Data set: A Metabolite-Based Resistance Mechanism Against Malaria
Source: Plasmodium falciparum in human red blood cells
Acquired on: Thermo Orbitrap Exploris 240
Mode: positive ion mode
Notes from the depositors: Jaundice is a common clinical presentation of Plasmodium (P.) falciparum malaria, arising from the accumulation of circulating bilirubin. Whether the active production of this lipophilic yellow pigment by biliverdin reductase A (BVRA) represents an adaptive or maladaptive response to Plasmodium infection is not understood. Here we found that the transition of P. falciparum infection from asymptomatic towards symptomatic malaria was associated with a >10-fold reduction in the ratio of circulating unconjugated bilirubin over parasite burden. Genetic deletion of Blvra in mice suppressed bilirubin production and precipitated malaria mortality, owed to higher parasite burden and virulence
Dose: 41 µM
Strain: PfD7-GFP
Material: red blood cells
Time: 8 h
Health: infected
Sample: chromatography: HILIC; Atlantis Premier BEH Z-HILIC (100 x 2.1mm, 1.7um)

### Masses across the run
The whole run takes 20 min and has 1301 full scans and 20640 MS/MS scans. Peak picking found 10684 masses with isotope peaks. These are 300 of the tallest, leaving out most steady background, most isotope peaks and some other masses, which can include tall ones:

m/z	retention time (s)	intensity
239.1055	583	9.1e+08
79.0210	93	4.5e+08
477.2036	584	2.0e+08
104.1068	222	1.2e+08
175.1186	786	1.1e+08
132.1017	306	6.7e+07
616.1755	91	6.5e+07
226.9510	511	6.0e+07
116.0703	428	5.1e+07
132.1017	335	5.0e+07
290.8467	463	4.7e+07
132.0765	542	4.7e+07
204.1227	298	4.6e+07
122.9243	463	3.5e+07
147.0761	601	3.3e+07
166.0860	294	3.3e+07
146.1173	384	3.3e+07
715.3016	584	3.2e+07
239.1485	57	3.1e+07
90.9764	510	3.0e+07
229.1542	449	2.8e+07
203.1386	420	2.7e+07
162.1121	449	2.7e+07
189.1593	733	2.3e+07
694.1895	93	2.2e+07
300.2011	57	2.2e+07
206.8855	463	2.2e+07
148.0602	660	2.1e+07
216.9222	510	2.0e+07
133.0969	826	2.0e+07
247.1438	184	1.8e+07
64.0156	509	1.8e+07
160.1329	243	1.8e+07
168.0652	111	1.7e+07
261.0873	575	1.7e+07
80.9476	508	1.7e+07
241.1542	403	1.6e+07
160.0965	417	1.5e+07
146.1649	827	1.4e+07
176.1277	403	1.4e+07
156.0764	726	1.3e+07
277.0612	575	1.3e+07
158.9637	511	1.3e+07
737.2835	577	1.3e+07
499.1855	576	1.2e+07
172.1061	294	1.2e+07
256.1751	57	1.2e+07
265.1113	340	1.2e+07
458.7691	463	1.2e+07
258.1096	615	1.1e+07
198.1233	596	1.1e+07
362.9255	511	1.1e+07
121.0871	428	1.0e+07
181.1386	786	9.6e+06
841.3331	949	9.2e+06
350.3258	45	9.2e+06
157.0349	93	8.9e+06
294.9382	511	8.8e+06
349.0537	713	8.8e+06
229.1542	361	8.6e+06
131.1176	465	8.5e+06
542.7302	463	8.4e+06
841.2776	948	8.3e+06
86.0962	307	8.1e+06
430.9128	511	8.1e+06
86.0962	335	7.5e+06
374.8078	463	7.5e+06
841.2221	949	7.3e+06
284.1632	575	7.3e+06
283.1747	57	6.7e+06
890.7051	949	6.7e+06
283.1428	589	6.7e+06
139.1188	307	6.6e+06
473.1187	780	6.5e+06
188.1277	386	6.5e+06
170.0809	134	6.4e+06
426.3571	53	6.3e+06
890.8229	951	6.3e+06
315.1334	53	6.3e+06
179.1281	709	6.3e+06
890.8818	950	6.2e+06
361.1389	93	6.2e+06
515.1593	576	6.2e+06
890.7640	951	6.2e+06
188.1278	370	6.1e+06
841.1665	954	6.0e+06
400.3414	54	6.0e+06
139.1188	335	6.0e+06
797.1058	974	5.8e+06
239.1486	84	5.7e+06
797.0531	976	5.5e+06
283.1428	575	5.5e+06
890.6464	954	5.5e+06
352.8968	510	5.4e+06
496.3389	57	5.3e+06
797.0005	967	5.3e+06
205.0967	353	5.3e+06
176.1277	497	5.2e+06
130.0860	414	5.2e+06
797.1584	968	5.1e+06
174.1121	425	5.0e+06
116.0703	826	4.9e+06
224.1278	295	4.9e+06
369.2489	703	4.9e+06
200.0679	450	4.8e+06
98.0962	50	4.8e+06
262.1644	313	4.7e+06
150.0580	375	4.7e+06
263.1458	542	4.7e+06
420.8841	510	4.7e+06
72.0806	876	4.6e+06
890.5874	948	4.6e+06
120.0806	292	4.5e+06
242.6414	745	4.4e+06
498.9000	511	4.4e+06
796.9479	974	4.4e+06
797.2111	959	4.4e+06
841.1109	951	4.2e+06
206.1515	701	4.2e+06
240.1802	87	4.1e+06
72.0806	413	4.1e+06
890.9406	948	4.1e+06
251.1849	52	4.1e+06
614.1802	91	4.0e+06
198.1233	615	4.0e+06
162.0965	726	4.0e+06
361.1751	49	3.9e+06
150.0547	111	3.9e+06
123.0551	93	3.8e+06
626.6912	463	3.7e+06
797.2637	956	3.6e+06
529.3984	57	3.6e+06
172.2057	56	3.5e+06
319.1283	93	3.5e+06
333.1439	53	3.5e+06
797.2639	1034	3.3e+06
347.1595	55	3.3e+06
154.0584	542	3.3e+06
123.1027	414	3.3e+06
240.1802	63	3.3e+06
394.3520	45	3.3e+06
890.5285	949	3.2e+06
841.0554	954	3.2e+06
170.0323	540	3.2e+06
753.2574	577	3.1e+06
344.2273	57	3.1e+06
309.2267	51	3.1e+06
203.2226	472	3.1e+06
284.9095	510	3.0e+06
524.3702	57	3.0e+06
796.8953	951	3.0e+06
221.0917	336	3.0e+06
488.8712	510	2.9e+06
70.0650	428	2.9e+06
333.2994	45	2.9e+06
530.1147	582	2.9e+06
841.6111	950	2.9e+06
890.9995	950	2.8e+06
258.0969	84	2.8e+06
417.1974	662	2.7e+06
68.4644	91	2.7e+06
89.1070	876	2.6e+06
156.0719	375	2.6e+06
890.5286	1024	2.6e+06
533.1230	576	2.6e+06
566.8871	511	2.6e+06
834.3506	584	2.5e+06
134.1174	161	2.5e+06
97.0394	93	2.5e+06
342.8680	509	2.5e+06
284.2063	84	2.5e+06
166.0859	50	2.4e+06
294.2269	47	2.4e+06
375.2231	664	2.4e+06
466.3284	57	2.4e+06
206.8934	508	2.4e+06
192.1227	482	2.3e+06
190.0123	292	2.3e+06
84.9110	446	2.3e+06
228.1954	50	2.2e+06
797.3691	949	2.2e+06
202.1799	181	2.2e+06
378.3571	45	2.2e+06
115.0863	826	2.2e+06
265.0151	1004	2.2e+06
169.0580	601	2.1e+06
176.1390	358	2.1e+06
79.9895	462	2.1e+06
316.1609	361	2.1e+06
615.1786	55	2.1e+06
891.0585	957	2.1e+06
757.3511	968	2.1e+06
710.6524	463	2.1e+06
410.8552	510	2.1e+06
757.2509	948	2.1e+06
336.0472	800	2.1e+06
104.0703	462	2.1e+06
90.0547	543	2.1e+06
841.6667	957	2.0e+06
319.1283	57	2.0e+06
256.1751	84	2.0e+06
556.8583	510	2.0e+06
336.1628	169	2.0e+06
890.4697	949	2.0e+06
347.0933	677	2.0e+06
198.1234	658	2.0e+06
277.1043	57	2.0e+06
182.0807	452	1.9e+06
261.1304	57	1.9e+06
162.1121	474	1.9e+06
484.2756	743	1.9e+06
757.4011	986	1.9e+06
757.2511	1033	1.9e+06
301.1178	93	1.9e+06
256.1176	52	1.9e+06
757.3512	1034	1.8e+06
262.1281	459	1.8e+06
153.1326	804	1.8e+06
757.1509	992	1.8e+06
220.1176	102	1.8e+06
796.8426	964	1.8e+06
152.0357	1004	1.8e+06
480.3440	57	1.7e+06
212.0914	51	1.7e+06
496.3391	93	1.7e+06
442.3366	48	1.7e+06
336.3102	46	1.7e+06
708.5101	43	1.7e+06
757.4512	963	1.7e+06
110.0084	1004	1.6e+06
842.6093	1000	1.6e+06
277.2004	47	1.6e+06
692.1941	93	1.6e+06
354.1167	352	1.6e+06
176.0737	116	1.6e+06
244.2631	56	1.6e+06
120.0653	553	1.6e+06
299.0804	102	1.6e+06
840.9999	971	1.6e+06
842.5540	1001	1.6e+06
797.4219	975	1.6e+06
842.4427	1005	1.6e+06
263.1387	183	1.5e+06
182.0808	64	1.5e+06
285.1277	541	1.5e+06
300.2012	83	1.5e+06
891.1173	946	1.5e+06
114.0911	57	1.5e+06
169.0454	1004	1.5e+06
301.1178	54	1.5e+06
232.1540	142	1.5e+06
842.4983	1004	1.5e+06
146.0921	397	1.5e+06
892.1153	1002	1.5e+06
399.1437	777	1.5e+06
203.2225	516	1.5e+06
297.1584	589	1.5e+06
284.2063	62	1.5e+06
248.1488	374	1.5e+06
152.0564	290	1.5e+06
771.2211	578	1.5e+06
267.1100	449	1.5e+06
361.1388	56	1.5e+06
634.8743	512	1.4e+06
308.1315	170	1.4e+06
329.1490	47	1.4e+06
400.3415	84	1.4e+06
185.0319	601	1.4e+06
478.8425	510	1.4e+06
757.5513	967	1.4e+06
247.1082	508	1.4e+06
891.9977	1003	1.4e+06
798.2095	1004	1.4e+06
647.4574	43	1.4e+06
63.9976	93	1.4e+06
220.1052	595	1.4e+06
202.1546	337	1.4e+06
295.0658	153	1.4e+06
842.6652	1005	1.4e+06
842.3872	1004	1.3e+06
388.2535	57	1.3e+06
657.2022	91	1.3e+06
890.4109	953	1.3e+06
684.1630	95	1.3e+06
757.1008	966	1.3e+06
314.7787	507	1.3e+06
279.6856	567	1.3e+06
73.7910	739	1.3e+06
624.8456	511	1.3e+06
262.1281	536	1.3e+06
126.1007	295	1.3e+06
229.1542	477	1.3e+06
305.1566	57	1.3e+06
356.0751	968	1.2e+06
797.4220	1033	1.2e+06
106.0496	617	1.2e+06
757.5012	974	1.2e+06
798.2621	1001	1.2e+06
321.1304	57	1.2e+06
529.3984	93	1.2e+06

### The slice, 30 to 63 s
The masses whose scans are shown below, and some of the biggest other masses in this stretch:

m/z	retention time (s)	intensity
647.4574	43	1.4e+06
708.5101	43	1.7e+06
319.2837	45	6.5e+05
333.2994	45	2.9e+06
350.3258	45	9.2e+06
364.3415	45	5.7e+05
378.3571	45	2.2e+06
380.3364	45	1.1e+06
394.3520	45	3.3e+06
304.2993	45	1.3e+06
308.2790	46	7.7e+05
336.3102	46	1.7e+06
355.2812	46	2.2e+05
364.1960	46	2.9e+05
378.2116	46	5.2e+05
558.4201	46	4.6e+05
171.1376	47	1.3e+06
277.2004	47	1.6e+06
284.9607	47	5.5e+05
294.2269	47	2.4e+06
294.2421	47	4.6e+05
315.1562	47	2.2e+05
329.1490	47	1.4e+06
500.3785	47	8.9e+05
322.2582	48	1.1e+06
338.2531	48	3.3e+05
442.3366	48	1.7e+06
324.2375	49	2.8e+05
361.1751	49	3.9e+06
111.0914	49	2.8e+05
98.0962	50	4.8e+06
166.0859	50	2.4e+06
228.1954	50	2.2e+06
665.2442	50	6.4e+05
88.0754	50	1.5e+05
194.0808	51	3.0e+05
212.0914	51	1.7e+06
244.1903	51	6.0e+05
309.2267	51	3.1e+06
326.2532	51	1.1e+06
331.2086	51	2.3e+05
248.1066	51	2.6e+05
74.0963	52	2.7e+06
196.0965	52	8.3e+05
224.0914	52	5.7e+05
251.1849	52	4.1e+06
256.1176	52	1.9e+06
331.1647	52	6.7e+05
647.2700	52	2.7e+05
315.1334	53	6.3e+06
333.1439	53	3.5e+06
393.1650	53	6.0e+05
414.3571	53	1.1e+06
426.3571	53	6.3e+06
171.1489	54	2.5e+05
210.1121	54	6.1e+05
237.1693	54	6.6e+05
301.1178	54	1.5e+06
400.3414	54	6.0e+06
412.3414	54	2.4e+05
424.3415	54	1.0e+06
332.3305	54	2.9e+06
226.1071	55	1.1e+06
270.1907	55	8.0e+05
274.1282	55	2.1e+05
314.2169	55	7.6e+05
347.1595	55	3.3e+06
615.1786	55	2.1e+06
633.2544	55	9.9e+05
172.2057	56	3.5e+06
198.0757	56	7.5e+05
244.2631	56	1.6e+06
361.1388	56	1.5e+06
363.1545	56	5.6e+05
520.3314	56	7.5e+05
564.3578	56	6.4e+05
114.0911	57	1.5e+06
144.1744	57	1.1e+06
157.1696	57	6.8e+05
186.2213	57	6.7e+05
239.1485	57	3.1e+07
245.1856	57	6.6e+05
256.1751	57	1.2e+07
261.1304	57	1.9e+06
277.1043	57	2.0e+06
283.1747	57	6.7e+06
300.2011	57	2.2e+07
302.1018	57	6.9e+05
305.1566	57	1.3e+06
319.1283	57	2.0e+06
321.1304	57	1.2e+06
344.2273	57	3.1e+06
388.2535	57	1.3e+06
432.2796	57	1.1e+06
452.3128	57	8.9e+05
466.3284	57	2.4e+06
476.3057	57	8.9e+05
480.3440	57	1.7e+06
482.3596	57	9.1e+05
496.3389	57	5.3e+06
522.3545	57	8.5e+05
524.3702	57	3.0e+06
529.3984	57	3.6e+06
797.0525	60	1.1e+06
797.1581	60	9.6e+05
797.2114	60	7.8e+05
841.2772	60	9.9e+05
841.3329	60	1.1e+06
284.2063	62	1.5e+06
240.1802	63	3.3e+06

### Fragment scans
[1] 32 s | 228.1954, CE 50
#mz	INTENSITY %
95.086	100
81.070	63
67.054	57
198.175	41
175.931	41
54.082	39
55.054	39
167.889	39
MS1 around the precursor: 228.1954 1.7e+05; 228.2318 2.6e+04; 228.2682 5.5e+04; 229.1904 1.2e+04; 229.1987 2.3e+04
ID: The ion is C13H26NO2+.
Peak formulas, by exact mass:
  55.054 = C4H7+
  67.054 = C5H7+
  81.070 = C6H9+
  95.086 = C7H11+

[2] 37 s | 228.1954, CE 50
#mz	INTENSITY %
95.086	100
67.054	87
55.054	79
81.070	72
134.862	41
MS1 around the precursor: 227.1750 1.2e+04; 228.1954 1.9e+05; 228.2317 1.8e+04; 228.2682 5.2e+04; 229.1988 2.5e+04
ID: The ion is C13H26NO2+.
Peak formulas, by exact mass:
  55.054 = C4H7+
  67.054 = C5H7+
  81.070 = C6H9+
  95.086 = C7H11+

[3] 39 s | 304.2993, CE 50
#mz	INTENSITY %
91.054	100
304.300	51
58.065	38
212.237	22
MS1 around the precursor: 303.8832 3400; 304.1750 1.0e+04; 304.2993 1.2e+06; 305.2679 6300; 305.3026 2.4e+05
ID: [M]+ of C21H38N: Benzododecinium, CCCCCCCCCCCC[N+](C)(C)Cc1ccccc1, or an isomer much like it. Likely class: Benzene and substituted derivatives.
Peak formulas, by exact mass:
  58.065 = C3H8N+
  91.054 = C7H7+
  212.237 = C14H30N+ loss of C7H8
  304.300 = C21H38N+ precursor

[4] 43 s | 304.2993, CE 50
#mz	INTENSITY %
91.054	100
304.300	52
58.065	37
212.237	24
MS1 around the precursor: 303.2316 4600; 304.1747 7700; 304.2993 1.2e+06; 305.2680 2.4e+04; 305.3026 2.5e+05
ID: The ion is C21H38N+. Likely class: Benzene and substituted derivatives.
Peak formulas, by exact mass:
  58.065 = C3H8N+
  91.054 = C7H7+
  212.237 = C14H30N+ loss of C7H8
  304.300 = C21H38N+ precursor

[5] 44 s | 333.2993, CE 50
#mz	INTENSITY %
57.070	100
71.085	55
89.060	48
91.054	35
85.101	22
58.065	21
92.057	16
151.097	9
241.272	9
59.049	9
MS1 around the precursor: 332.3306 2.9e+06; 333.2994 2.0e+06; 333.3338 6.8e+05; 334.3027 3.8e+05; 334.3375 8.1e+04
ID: [M+H]+ of C19H40O4; a weak lead is 2-[2-(2-tridecoxyethoxy)ethoxy]ethanol, CCCCCCCCCCCCCOCCOCCOCCO or something close to it. Likely class: Organooxygen compounds.
Peak formulas, by exact mass:
  57.070 = C4H9+
  59.049 = C3H7O+
  71.085 = C5H11+
  85.101 = C6H13+
  91.054 = C7H7+
  151.097 = C6H15O4+

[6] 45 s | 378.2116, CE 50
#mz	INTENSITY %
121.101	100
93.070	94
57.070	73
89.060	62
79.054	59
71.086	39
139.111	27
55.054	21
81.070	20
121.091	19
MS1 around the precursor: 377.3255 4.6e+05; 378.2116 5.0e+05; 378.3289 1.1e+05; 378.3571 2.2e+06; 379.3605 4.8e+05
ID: C17H32NO8+; most likely C17H28O8 as [M+NH4]+. No structure assigned.
Peak formulas, by exact mass:
  55.054 = C4H7+
  57.070 = C4H9+
  71.086 = C5H11+
  79.054 = C6H7+
  81.070 = C6H9+
  89.060 = C4H9O2+
  93.070 = C7H9+
  121.101 = C9H13+
  139.111 = C9H15O+

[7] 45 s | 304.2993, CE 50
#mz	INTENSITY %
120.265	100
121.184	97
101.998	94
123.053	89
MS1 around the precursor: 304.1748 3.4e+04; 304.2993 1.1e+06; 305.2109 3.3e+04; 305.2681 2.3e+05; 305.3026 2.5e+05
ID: The ion is C21H38N+. A better scan would help confirm this. Some main peaks are unassigned, so the spectrum may be mixed.

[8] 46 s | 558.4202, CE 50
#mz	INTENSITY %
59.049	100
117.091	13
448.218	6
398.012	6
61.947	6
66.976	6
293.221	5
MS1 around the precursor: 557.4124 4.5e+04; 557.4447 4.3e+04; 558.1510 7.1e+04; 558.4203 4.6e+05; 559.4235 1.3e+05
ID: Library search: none. No formula scored well. By mass alone: 117.091 C6H13O2+, 59.049 C3H7O+.

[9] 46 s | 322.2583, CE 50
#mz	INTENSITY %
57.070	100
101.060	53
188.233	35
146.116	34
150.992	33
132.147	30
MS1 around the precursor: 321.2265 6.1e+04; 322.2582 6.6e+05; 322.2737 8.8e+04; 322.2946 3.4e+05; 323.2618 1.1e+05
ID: Tentative composition C16H36NO5+.
Peak formulas, by exact mass:
  57.070 = C4H9+
  101.060 = C5H9O2+
  146.116 = C7H16NO2+

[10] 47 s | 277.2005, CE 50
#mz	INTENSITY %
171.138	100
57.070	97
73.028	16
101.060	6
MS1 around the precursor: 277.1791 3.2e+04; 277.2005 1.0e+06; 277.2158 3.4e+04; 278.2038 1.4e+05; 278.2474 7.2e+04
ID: C14H29O5+; most likely C14H28O5 as [M+H]+. No structure assigned. Likely class: Fatty Acyls.
Peak formulas, by exact mass:
  57.070 = C4H9+
  73.028 = C3H5O2+
  101.060 = C5H9O2+
  171.138 = C10H19O2+
Ranked candidates for C14H28O5 [M+H]+:
  2-[2-(2-hydroxyethoxy)ethoxy]ethyl 2-propylpentanoate, CCCC(CCC)C(=O)OCCOCCOCCO (21%)
  2-[2-(2-hydroxyethoxy)ethoxy]ethyl 2-ethylhexanoate, CCCCC(CC)C(=O)OCCOCCOCCO (12%)
  none of these (67%)

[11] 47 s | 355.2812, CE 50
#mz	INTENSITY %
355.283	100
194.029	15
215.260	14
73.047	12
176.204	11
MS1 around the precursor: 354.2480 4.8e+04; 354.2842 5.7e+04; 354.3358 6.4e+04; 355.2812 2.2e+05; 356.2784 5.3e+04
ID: Elutes with scan 5, and the two masses fit one molecule, C19H40O4, as [M+H]+ there and [M+Na]+ here. So this ion is probably C19H40NaO4+.

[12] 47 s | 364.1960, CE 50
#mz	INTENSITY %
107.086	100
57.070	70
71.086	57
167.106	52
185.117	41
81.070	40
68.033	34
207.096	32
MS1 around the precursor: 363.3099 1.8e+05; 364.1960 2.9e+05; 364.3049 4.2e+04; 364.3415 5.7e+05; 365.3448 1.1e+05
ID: Tentative composition C16H30NO8+. Another ion of the same compound would help confirm this. The spectrum may be mixed.
Peak formulas, by exact mass:
  57.070 = C4H9+
  71.086 = C5H11+
  81.070 = C6H9+
  107.086 = C8H11+
  167.106 = C10H15O2+
  185.117 = C10H17O3+

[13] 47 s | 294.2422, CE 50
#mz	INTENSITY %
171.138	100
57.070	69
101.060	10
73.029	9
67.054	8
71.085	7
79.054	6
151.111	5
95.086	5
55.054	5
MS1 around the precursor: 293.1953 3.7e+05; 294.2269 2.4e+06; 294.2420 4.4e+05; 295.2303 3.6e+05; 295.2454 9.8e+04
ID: Tentative composition C18H32NO2+. The spectrum may be mixed.
Peak formulas, by exact mass:
  55.054 = C4H7+
  57.070 = C4H9+
  67.054 = C5H7+
  71.085 = C5H11+
  73.029 = C3H5O2+
  79.054 = C6H7+
  95.086 = C7H11+
  101.060 = C5H9O2+
  151.111 = C10H15O+
  171.138 = C10H19O2+

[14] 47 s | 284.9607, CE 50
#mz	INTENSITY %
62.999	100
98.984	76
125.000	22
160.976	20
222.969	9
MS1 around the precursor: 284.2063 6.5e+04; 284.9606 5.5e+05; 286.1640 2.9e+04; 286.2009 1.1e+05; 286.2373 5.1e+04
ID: [M+H]+, C6H12Cl3O4P, O=P(OCCCl)(OCCCl)OCCCl, Tris(2-chloroethyl) phosphate [level 2]. Class: Organic acids and derivatives > Organic phosphoric acids and derivatives.

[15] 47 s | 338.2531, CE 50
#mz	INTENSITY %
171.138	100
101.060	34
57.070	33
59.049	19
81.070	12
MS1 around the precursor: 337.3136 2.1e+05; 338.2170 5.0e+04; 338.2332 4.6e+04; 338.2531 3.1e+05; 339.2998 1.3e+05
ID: The ion is C16H36NO6+.
Peak formulas, by exact mass:
  57.070 = C4H9+
  59.049 = C3H7O+
  81.070 = C6H9+
  101.060 = C5H9O2+
  171.138 = C10H19O2+

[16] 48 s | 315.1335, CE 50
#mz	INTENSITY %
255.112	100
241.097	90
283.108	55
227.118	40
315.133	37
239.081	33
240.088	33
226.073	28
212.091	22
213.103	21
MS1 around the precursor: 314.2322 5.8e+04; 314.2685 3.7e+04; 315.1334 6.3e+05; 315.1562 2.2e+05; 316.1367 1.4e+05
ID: The ion is C17H19N2O4+.
Peak formulas, by exact mass:
  212.091 = C10H14NO4+
  213.103 = C13H13N2O+
  226.073 = C13H10N2O2+•
  227.118 = C14H15N2O+ loss of C3H4O3
  239.081 = C14H11N2O2+ loss of C3H8O2
  241.097 = C14H13N2O2+ loss of C3H6O2
  255.112 = C15H15N2O2+ loss of C2H4O2
  283.108 = C16H15N2O3+ loss of CH4O
  315.133 = C17H19N2O4+ precursor

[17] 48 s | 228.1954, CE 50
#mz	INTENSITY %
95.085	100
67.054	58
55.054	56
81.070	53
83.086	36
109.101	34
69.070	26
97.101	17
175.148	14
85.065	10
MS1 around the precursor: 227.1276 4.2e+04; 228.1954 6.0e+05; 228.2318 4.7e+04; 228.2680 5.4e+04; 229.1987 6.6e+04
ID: The ion is C13H26NO2+.
Peak formulas, by exact mass:
  55.054 = C4H7+
  67.054 = C5H7+
  69.070 = C5H9+
  81.070 = C6H9+
  83.086 = C6H11+
  85.065 = C5H9O+
  95.085 = C7H11+
  97.101 = C7H13+
  109.101 = C8H13+
  175.148 = C13H19+ loss of 2 H2O + NH3

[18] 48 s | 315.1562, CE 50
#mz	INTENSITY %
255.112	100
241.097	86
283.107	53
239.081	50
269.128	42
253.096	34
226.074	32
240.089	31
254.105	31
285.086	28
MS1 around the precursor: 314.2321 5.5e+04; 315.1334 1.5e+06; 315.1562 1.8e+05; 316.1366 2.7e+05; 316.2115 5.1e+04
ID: Comes out with scan 10, and together they fit one molecule, C14H28O5, as [M+H]+ there and [M+K]+ here. So this ion is probably C14H28KO5+.

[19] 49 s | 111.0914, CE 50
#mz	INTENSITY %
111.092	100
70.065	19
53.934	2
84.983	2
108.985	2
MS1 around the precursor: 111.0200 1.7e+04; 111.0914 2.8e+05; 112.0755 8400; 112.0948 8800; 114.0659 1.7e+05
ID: The ion is C6H11N2+.
Peak formulas, by exact mass:
  70.065 = C4H8N+ loss of C2H3N
  111.092 = C6H11N2+ precursor

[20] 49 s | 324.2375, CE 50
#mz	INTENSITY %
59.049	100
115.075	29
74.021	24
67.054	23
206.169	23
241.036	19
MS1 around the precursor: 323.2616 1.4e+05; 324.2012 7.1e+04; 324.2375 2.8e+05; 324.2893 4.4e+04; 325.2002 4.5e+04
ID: Tentative composition C15H34NO6+.
Peak formulas, by exact mass:
  59.049 = C3H7O+
  67.054 = C5H7+
  115.075 = C6H11O2+
Ranked candidates for C15H33NO6 [M+H]+:
  Tris(2-(2-methoxyethoxy)ethyl)amine, COCCOCCN(CCOCCOC)CCOCCOC (26%)
  none of these (74%)

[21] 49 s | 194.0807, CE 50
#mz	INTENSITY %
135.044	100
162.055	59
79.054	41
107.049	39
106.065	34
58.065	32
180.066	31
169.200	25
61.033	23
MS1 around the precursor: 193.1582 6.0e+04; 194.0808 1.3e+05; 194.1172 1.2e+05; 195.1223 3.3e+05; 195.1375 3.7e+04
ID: The ion is C10H12NO3+. A better scan would help confirm this. The spectrum may be mixed.
Peak formulas, by exact mass:
  58.065 = C3H8N+
  79.054 = C6H7+
  106.065 = C7H8N+ loss of C3H4O3
  107.049 = C7H7O+ loss of C3H5NO2
  135.044 = C8H7O2+ loss of C2H5NO
  162.055 = C9H8NO2+ loss of CH4O
  180.066 = C9H10NO3+ loss of CH2

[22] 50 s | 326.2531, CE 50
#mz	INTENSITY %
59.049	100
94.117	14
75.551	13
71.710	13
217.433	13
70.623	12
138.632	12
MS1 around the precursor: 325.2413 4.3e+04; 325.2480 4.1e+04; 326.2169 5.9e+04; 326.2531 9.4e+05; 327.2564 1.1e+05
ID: Likely PPG (5), CC(O)COC(C)COC(C)COC(C)COC(C)CO (C15H32O6, [M+NH4]+). Likely class: Organooxygen compounds. Another ion of the same compound would help confirm this.
Peak formulas, by exact mass:
  59.049 = C3H7O+

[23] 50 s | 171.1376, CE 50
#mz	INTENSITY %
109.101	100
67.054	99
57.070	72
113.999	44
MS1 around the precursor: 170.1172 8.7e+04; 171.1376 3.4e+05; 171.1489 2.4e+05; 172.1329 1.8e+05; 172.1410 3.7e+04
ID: Elutes with scan 10, whose fragments include this mass, so it may be a piece broken off in the ion source. Going by this scan only: The ion is C10H19O2+.
Peak formulas, by exact mass:
  57.070 = C4H9+
  67.054 = C5H7+
  109.101 = C8H13+ loss of C2H6O2

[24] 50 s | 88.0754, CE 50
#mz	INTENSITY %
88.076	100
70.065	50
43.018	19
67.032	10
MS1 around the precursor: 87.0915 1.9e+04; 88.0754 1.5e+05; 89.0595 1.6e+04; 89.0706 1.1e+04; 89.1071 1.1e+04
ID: C4H10NO+; most likely C4H9NO as [M+H]+. No structure assigned.
Peak formulas, by exact mass:
  43.018 = C2H3O+ loss of C2H7N
  70.065 = C4H8N+ loss of H2O
  88.076 = C4H10NO+ precursor
Ranked candidates for C4H9NO [M+H]+:
  3-aminobut-3-en-2-ol, C=C(N)C(C)O (10%)
  2-(1-Aziridinyl)ethanol, OCCN1CC1 (6%)
  (1-methylaziridin-2-yl)methanol, CN1CC1CO (4%)
  none of these (80%)

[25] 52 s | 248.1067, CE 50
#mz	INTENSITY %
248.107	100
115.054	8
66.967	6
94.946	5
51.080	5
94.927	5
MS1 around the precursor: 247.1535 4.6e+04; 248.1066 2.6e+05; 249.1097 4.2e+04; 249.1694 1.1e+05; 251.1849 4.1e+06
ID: The ion is C17H14NO+. A better scan would help confirm this.

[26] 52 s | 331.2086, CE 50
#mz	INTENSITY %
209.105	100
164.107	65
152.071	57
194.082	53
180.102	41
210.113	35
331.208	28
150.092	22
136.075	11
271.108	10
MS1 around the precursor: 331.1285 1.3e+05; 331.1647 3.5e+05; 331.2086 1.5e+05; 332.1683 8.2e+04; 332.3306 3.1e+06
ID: Appears at about the same time as scan 22, and the two masses fit one molecule, C15H32O6, as [M+NH4]+ there and [M+Na]+ here. Going by this scan only: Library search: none. No formula scored well. By mass alone: 164.107 C10H14NO+, 152.071 C8H10NO2+, 136.075 C8H10NO+. The spectrum may be mixed.

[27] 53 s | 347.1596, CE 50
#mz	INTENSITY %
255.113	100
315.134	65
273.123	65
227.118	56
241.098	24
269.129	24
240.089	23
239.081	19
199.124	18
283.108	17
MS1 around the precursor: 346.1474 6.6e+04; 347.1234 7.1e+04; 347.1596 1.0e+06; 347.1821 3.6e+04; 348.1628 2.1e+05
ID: The ion is C18H23N2O5+.
Peak formulas, by exact mass:
  199.124 = C13H15N2+
  227.118 = C14H15N2O+
  240.089 = C14H12N2O2+•
  255.113 = C15H15N2O2+ loss of C3H8O3
  269.129 = C16H17N2O2+ loss of C2H6O3
  273.123 = C15H17N2O3+ loss of C3H6O2
  283.108 = C16H15N2O3+
  315.134 = C17H19N2O4+ loss of CH4O

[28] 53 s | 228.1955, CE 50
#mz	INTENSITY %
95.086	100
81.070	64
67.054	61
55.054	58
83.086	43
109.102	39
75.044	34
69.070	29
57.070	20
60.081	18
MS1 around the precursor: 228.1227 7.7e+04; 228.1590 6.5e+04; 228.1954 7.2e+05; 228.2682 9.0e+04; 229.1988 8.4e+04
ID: The ion is C13H26NO2+.
Peak formulas, by exact mass:
  55.054 = C4H7+
  57.070 = C4H9+
  60.081 = C3H10N+
  67.054 = C5H7+
  69.070 = C5H9+
  75.044 = C3H7O2+
  81.070 = C6H9+
  83.086 = C6H11+
  95.086 = C7H11+
  109.102 = C8H13+
Ranked candidates for C13H25NO2 [M+H]+:
  13-aminotridec-8-enoic acid, NCCCCC=CCCCCCCC(=O)O (12%)
  12-oxotridecanamide, CC(=O)CCCCCCCCCCC(N)=O (12%)
  none of these (76%)

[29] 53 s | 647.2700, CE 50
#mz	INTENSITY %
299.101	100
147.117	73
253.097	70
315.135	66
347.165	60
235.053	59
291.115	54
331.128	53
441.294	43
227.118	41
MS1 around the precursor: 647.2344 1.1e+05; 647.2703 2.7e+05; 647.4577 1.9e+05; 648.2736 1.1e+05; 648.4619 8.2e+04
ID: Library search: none. No formula scored well. By mass alone: 147.117 C11H15+. The spectrum may be mixed.

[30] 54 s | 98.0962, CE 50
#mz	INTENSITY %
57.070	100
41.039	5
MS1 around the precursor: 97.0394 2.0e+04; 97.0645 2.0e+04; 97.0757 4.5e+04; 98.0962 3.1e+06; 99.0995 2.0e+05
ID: The ion is C6H12N+.
Peak formulas, by exact mass:
  41.039 = C3H5+ loss of C3H7N
  57.070 = C4H9+ loss of C2H3N

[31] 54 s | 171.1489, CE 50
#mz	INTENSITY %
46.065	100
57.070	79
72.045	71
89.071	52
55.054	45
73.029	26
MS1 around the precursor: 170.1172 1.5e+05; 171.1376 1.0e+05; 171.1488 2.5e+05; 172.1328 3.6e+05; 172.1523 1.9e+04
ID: C9H19N2O+; most likely C9H18N2O as [M+H]+. No structure assigned. Likely class: Organic carbonic acids and derivatives.
Peak formulas, by exact mass:
  46.065 = C2H8N+
  55.054 = C4H7+
  57.070 = C4H9+
  72.045 = C3H6NO+ loss of C6H13N
  89.071 = C3H9N2O+ loss of C6H10
Ranked candidates for C9H18N2O [M+H]+:
  3-Cyclohexyl-1,1-dimethylurea, CN(C)C(=O)NC1CCCCC1 (19%)
  none of these (81%)

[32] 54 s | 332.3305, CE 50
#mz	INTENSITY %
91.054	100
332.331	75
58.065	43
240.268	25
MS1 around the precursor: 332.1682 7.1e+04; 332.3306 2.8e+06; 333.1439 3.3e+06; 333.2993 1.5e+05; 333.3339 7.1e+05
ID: The ion is C23H42N+. Likely class: Benzene and substituted derivatives.
Peak formulas, by exact mass:
  58.065 = C3H8N+
  91.054 = C7H7+
  240.268 = C16H34N+ loss of C7H8
  332.331 = C23H42N+ precursor

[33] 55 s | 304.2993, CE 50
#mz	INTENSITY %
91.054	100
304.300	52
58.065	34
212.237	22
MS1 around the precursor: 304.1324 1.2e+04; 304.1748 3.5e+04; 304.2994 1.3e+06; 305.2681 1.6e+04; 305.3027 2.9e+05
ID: [M]+ of C21H38N: Benzododecinium, CCCCCCCCCCCC[N+](C)(C)Cc1ccccc1, or an isomer much like it. Likely class: Benzene and substituted derivatives.
Peak formulas, by exact mass:
  58.065 = C3H8N+
  91.054 = C7H7+
  212.237 = C14H30N+ loss of C7H8
  304.300 = C21H38N+ precursor

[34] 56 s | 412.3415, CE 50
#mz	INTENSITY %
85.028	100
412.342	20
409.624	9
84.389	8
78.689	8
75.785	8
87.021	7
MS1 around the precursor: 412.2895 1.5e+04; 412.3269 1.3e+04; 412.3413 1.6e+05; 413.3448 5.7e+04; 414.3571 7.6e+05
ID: The ion is C24H46NO4+. Likely class: Fatty Acyls. A better scan would help confirm this.
Peak formulas, by exact mass:
  85.028 = C4H5O2+
  412.342 = C24H46NO4+ precursor

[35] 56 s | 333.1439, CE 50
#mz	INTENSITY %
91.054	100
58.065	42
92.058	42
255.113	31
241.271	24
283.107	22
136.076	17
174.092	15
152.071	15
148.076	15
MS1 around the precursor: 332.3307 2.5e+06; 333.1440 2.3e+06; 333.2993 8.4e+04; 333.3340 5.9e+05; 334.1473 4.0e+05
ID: Tentative composition C17H21N2O5+.
Peak formulas, by exact mass:
  58.065 = C3H8N+
  91.054 = C7H7+
  136.076 = C8H10NO+
  148.076 = C9H10NO+
  152.071 = C8H10NO2+
  174.092 = C11H12NO+
  255.113 = C15H15N2O2+ loss of C2H6O3
  283.107 = C16H15N2O3+

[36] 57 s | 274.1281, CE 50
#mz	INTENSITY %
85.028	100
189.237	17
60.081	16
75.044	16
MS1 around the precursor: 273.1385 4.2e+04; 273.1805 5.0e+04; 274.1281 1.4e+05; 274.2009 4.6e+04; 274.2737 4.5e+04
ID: Tentative composition C12H20NO6+. A better scan would help confirm this. The spectrum may be mixed.
Peak formulas, by exact mass:
  60.081 = C3H10N+
  75.044 = C3H7O2+
  85.028 = C4H5O2+
Ranked candidates for C12H16O6 [M+NH4]+:
  phenylglucoside, OCC1OC(Oc2ccccc2)C(O)C(O)C1O (22%)
  none of these (78%)

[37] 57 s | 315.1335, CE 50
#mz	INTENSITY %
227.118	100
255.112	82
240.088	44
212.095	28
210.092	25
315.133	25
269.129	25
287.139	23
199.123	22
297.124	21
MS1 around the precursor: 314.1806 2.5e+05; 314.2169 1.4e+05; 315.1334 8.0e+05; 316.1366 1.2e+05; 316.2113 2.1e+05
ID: C17H19N2O4+; most likely C17H18N2O4 as [M+H]+. No structure assigned.
Peak formulas, by exact mass:
  199.123 = C13H15N2+
  210.092 = C14H12NO+
  212.095 = C13H12N2O+•
  227.118 = C14H15N2O+ loss of C3H4O3
  255.112 = C15H15N2O2+ loss of C2H4O2
  269.129 = C16H17N2O2+ loss of CH2O2
  287.139 = C16H19N2O3+ loss of CO
  297.124 = C17H17N2O3+ loss of H2O
  315.133 = C17H19N2O4+ precursor

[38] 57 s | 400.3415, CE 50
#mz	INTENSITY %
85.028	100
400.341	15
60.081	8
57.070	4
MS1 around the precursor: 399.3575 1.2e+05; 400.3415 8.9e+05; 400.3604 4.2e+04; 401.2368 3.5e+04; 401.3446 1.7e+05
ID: The ion is C23H46NO4+. Likely class: Fatty Acyls.
Peak formulas, by exact mass:
  57.070 = C4H9+
  60.081 = C3H10N+
  85.028 = C4H5O2+
  400.341 = C23H46NO4+ precursor

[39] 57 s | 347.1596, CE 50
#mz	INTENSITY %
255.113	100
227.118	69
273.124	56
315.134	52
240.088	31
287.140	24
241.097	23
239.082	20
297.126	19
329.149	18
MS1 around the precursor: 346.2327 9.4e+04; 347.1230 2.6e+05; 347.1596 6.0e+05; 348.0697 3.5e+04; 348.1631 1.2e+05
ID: The ion is C18H23N2O5+.
Peak formulas, by exact mass:
  227.118 = C14H15N2O+
  240.088 = C14H12N2O2+•
  241.097 = C14H13N2O2+
  255.113 = C15H15N2O2+ loss of C3H8O3
  273.124 = C15H17N2O3+ loss of C3H6O2
  315.134 = C17H19N2O4+ loss of CH4O
  329.149 = C18H21N2O4+ loss of H2O

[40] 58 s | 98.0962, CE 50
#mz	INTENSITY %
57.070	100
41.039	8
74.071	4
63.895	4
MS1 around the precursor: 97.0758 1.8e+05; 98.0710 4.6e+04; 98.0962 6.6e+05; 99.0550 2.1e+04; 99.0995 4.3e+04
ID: The ion is C6H12N+.
Peak formulas, by exact mass:
  41.039 = C3H5+ loss of C3H7N
  57.070 = C4H9+ loss of C2H3N

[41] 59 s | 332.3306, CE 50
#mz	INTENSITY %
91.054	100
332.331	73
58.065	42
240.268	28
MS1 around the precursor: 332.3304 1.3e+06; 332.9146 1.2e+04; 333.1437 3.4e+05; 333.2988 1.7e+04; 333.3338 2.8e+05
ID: [M]+ of C23H42N: Benzyl-dimethyl-tetradecylammonium, CCCCCCCCCCCCCC[N+](C)(C)Cc1ccccc1, or an isomer much like it. Likely class: Benzene and substituted derivatives.
Peak formulas, by exact mass:
  58.065 = C3H8N+
  91.054 = C7H7+
  240.268 = C16H34N+ loss of C7H8
  332.331 = C23H42N+ precursor

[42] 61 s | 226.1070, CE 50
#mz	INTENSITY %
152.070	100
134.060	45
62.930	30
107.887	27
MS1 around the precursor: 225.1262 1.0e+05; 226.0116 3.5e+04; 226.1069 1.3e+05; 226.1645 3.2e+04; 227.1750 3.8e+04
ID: [M+H]+ of C11H15NO4; a weak lead is Etilevodopa, CCOC(=O)C(N)Cc1ccc(O)c(O)c1 or something close to it.
Peak formulas, by exact mass:
  134.060 = C8H8NO+ loss of C3H8O3
  152.070 = C8H10NO2+ loss of C3H6O2
Ranked candidates for C11H15NO4 [M+H]+:
  Etilevodopa, CCOC(=O)C(N)Cc1ccc(O)c(O)c1 (49%)
  none of these (51%)

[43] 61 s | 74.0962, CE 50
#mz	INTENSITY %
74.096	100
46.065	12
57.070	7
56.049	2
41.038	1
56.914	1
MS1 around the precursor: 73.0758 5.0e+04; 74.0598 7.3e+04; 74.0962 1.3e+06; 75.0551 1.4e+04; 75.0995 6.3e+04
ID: The ion is C4H12N+. Likely class: Organonitrogen compounds. May be an in-source fragment.
Peak formulas, by exact mass:
  46.065 = C2H8N+ loss of C2H4
  57.070 = C4H9+ loss of NH3
  74.096 = C4H12N+ precursor

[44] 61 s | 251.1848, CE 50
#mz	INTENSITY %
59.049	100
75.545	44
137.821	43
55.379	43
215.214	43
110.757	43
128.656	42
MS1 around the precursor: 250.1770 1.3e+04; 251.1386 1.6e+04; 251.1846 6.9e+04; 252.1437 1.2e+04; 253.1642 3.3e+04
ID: Tentative composition C12H27O5+. Some main peaks are unassigned, so the spectrum may be mixed.

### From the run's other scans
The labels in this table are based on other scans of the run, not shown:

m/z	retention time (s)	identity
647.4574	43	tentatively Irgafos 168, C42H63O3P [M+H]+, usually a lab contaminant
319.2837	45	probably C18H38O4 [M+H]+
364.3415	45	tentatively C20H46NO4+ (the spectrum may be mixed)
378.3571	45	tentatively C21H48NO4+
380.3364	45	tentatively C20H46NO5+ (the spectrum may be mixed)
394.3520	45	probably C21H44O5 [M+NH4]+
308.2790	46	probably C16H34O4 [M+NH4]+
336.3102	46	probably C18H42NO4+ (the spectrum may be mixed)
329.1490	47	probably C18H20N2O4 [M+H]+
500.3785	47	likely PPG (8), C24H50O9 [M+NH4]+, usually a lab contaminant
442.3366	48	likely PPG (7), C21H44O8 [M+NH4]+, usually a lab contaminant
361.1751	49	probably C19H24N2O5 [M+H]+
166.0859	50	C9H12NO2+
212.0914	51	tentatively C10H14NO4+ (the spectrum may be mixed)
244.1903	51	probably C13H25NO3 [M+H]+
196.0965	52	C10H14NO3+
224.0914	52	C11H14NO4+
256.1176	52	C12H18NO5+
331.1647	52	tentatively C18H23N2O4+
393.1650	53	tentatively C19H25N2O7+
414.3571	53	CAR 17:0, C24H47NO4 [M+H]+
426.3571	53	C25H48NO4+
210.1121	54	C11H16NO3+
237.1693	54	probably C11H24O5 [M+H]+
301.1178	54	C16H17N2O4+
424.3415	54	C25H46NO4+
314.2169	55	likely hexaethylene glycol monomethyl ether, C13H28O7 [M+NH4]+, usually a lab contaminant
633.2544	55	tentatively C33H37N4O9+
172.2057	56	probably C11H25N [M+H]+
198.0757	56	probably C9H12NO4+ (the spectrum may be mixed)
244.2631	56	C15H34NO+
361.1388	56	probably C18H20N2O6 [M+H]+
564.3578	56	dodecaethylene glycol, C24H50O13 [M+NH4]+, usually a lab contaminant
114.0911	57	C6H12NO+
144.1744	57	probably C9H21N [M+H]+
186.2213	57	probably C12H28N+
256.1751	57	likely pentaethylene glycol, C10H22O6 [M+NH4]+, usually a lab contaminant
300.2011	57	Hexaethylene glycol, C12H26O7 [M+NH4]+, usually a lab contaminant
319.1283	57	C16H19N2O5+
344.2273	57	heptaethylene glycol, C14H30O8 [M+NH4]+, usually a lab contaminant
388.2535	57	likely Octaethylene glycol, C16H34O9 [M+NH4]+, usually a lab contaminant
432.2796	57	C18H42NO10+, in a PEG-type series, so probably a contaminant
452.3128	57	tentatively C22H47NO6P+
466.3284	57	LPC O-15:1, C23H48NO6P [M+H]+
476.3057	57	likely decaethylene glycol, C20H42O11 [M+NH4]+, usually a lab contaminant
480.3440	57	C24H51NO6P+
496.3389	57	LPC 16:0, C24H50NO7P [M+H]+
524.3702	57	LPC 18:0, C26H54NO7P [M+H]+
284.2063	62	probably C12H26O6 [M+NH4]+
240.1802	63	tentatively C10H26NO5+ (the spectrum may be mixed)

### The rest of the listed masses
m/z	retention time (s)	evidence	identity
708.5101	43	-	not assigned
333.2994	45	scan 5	tentatively 2-[2-(2-tridecoxyethoxy)ethoxy]ethanol or an isomer, C19H40O4 [M+H]+, usually a lab contaminant
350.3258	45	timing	probably [M+NH4]+ of the molecule that gives 333.2994 (tentatively 2-[2-(2-tridecoxyethoxy)ethoxy]ethanol or an isomer), usually a lab contaminant
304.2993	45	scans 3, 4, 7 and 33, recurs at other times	Benzododecinium or an isomer, C21H38N [M]+, usually a lab contaminant (perhaps background, or a peak's tail)
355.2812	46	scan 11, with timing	probably [M+Na]+ of the molecule that gives 333.2994 (tentatively 2-[2-(2-tridecoxyethoxy)ethoxy]ethanol or an isomer), usually a lab contaminant
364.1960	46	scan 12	tentatively C16H30NO8+ (the spectrum may be mixed)
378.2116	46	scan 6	probably C17H28O8 [M+NH4]+
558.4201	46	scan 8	not assigned
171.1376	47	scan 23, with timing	C10H19O2+, probably an in-source fragment of the molecule that gives 277.2004 (C14H28O5)
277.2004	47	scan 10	probably C14H28O5 [M+H]+
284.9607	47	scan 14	putatively Tris(2-chloroethyl) phosphate, C6H12Cl3O4P [M+H]+, usually a lab contaminant
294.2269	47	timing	probably [M+NH4]+ of the molecule that gives 277.2004 (C14H28O5)
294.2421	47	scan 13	tentatively C18H32NO2+ (the spectrum may be mixed)
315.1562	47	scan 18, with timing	probably [M+K]+ of the molecule that gives 277.2004 (C14H28O5)
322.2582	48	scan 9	tentatively C16H36NO5+
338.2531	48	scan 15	C16H36NO6+
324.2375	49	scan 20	tentatively C15H34NO6+
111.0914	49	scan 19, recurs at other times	C6H11N2+ (perhaps background, or a peak's tail)
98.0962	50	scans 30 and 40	C6H12N+
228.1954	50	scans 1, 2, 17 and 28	C13H26NO2+
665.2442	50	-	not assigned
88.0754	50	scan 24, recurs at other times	probably C4H9NO [M+H]+ (perhaps background, or a peak's tail)
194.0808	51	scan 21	probably C10H12NO3+ (the spectrum may be mixed)
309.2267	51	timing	probably [M+H]+ of the molecule that gives 326.2532 (likely PPG (5)), usually a lab contaminant
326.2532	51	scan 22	likely PPG (5), C15H32O6 [M+NH4]+, usually a lab contaminant
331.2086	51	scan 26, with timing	probably [M+Na]+ of the molecule that gives 326.2532 (likely PPG (5)), usually a lab contaminant
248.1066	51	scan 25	probably C17H14NO+
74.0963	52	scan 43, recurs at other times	C4H12N+ (perhaps background, or a peak's tail)
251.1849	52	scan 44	tentatively C12H27O5+ (the spectrum may be mixed)
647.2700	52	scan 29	not assigned
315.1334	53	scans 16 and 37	probably C17H18N2O4 [M+H]+
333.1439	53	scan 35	tentatively C17H21N2O5+
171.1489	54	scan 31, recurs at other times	probably C9H18N2O [M+H]+ (perhaps background, or a peak's tail)
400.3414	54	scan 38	C23H46NO4+
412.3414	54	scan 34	probably C24H46NO4+
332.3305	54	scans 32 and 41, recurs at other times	Benzyl-dimethyl-tetradecylammonium or an isomer, C23H42N [M]+, usually a lab contaminant (perhaps background, or a peak's tail)
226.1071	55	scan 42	tentatively Etilevodopa or an isomer, C11H15NO4 [M+H]+
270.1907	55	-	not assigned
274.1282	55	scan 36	tentatively C12H20NO6+ (the spectrum may be mixed)
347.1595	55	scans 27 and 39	C18H23N2O5+
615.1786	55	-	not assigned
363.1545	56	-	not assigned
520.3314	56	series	likely an ethoxylated polymer, in a series 44.026 Da apart in neutral mass
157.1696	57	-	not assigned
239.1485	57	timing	probably [M+H]+ of the molecule that gives 256.1751 (likely pentaethylene glycol), usually a lab contaminant
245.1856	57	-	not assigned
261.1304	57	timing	probably [M+Na]+ of the molecule that gives 256.1751 (likely pentaethylene glycol), usually a lab contaminant
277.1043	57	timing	probably [M+K]+ of the molecule that gives 256.1751 (likely pentaethylene glycol), usually a lab contaminant
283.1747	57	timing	probably [M+H]+ of the molecule that gives 300.2011 (Hexaethylene glycol), usually a lab contaminant
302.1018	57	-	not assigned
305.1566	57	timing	probably [M+Na]+ of the molecule that gives 300.2011 (Hexaethylene glycol), usually a lab contaminant
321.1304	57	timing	probably [M+K]+ of the molecule that gives 300.2011 (Hexaethylene glycol), usually a lab contaminant
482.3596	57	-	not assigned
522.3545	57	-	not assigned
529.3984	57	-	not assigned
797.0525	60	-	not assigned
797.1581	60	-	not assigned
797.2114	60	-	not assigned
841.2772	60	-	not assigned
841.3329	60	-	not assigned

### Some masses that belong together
- At 45 s, 3 masses probably come from one molecule, tentatively 2-[2-(2-tridecoxyethoxy)ethoxy]ethanol or an isomer (C19H40O4), usually a lab contaminant: 333.2994 [M+H]+, 355.2812 [M+Na]+ and 350.3258 [M+NH4]+.
- At 47 s, 4 masses probably come from one molecule, C14H28O5: 277.2004 [M+H]+, 294.2269 [M+NH4]+, 315.1562 [M+K]+ and 171.1376 fragment.
- At 51 s, 3 masses probably come from one molecule, likely PPG (5) (C15H32O6), usually a lab contaminant: 326.2532 [M+NH4]+, 309.2267 [M+H]+ and 331.2086 [M+Na]+.
- At 57 s, 4 masses probably come from one molecule, Hexaethylene glycol (C12H26O7), usually a lab contaminant: 300.2011 [M+NH4]+, 283.1747 [M+H]+, 305.1566 [M+Na]+ and 321.1304 [M+K]+.
- At 57 s, 4 masses probably come from one molecule, likely pentaethylene glycol (C10H22O6), usually a lab contaminant: 256.1751 [M+NH4]+, 239.1485 [M+H]+, 261.1304 [M+Na]+ and 277.1043 [M+K]+.